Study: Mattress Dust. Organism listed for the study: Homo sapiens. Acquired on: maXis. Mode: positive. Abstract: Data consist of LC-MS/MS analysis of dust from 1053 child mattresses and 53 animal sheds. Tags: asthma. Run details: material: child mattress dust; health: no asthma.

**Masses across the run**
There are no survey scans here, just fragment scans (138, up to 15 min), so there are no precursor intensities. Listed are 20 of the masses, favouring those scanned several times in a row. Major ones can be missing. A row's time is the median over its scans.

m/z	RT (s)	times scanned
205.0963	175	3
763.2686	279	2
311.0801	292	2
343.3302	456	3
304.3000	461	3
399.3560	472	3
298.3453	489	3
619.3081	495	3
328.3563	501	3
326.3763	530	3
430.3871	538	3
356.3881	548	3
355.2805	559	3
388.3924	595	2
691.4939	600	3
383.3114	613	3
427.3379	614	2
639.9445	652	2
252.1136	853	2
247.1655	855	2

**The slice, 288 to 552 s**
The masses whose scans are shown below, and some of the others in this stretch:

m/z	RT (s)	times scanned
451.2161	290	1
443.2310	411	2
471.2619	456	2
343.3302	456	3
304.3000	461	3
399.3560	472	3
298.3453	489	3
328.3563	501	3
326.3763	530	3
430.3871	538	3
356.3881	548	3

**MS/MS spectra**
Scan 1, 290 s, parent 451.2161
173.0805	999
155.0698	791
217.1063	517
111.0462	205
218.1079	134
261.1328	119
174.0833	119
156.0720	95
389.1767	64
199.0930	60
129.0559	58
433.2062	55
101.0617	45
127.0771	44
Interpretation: C20H35O11+; most likely C20H34O11 as [M+H]+. No structure assigned. (p = 1.00). Likely class: Carboxylic acids and derivatives.
Ranked candidates for C20H34O11 [M+H]+:
- O=C(O)CCCCC(=O)OCCOCCOC(=O)CCCCC(=O)OCCOCCO (in silico): 0.08
- O=C(CCCCC(=O)OCCOCCOC(=O)CCCCC(=O)OCCO)OCCO (in silico): 0.06
- something else: 0.86
Fragment ions:
- 127.0771: C7H11O2+
- 129.0559: C6H9O3+
- 155.0698: C8H11O3+
- 173.0805: C8H13O4+
- 217.1063: C10H17O5+
- 261.1328: C12H21O6+
- 389.1767: C18H29O9+ (C2H6O2 lost)
- 433.2062: C20H33O10+ (H2O lost)

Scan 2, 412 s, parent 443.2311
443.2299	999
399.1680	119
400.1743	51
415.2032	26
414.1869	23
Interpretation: Ion formula C28H31N2O3+; adduct and structure open. (p = 1.00). Likely class: Benzopyrans.
Fragment ions:
- 399.1680: C25H23N2O3+ (C3H8 lost)
- 415.2032: C26H27N2O3+ (C2H4 lost)
- 443.2299: precursor

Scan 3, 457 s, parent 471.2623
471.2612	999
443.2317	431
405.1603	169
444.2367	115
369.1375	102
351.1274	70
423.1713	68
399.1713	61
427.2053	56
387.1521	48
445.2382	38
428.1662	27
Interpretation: Ion formula C30H35N2O3+; adduct and structure open. (p = 0.94).
Fragment ions:
- 399.1713: C25H23N2O3+ (C5H12 lost)
- 427.2053: C27H27N2O3+ (C3H8 lost)
- 443.2317: C28H31N2O3+ (C2H4 lost)
- 471.2612: precursor

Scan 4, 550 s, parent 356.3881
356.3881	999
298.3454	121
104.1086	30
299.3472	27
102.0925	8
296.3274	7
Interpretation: C23H50NO+; most likely C23H50NO as [M]+. No structure assigned. (p = 0.95).
Ranked candidates for C23H50NO [M]+:
- 3-hydroxypropyl-dimethyl-octadecylazanium, CCCCCCCCCCCCCCCCCC[N+](C)(C)CCCO: 0.50
- 2-hydroxypropyl-dimethyl-octadecylazanium, CCCCCCCCCCCCCCCCCC[N+](C)(C)CC(C)O: 0.04
- something else: 0.46
Fragment ions:
- 102.0925: C5H12NO+
- 104.1086: C5H14NO+
- 298.3454: C20H44N+ (C3H6O lost)
- 356.3881: precursor

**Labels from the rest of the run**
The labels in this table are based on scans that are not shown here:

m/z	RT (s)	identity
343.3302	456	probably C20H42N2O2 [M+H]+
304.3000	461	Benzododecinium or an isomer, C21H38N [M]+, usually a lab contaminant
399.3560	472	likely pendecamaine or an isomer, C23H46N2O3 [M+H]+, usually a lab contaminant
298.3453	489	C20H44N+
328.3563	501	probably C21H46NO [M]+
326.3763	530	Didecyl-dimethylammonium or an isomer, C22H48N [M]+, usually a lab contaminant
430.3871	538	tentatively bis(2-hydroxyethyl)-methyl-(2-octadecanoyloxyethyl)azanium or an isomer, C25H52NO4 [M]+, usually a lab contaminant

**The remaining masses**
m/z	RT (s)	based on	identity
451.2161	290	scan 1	probably C20H34O11 [M+H]+
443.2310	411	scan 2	C28H31N2O3+
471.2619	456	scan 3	C30H35N2O3+
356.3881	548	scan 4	probably C23H50NO [M]+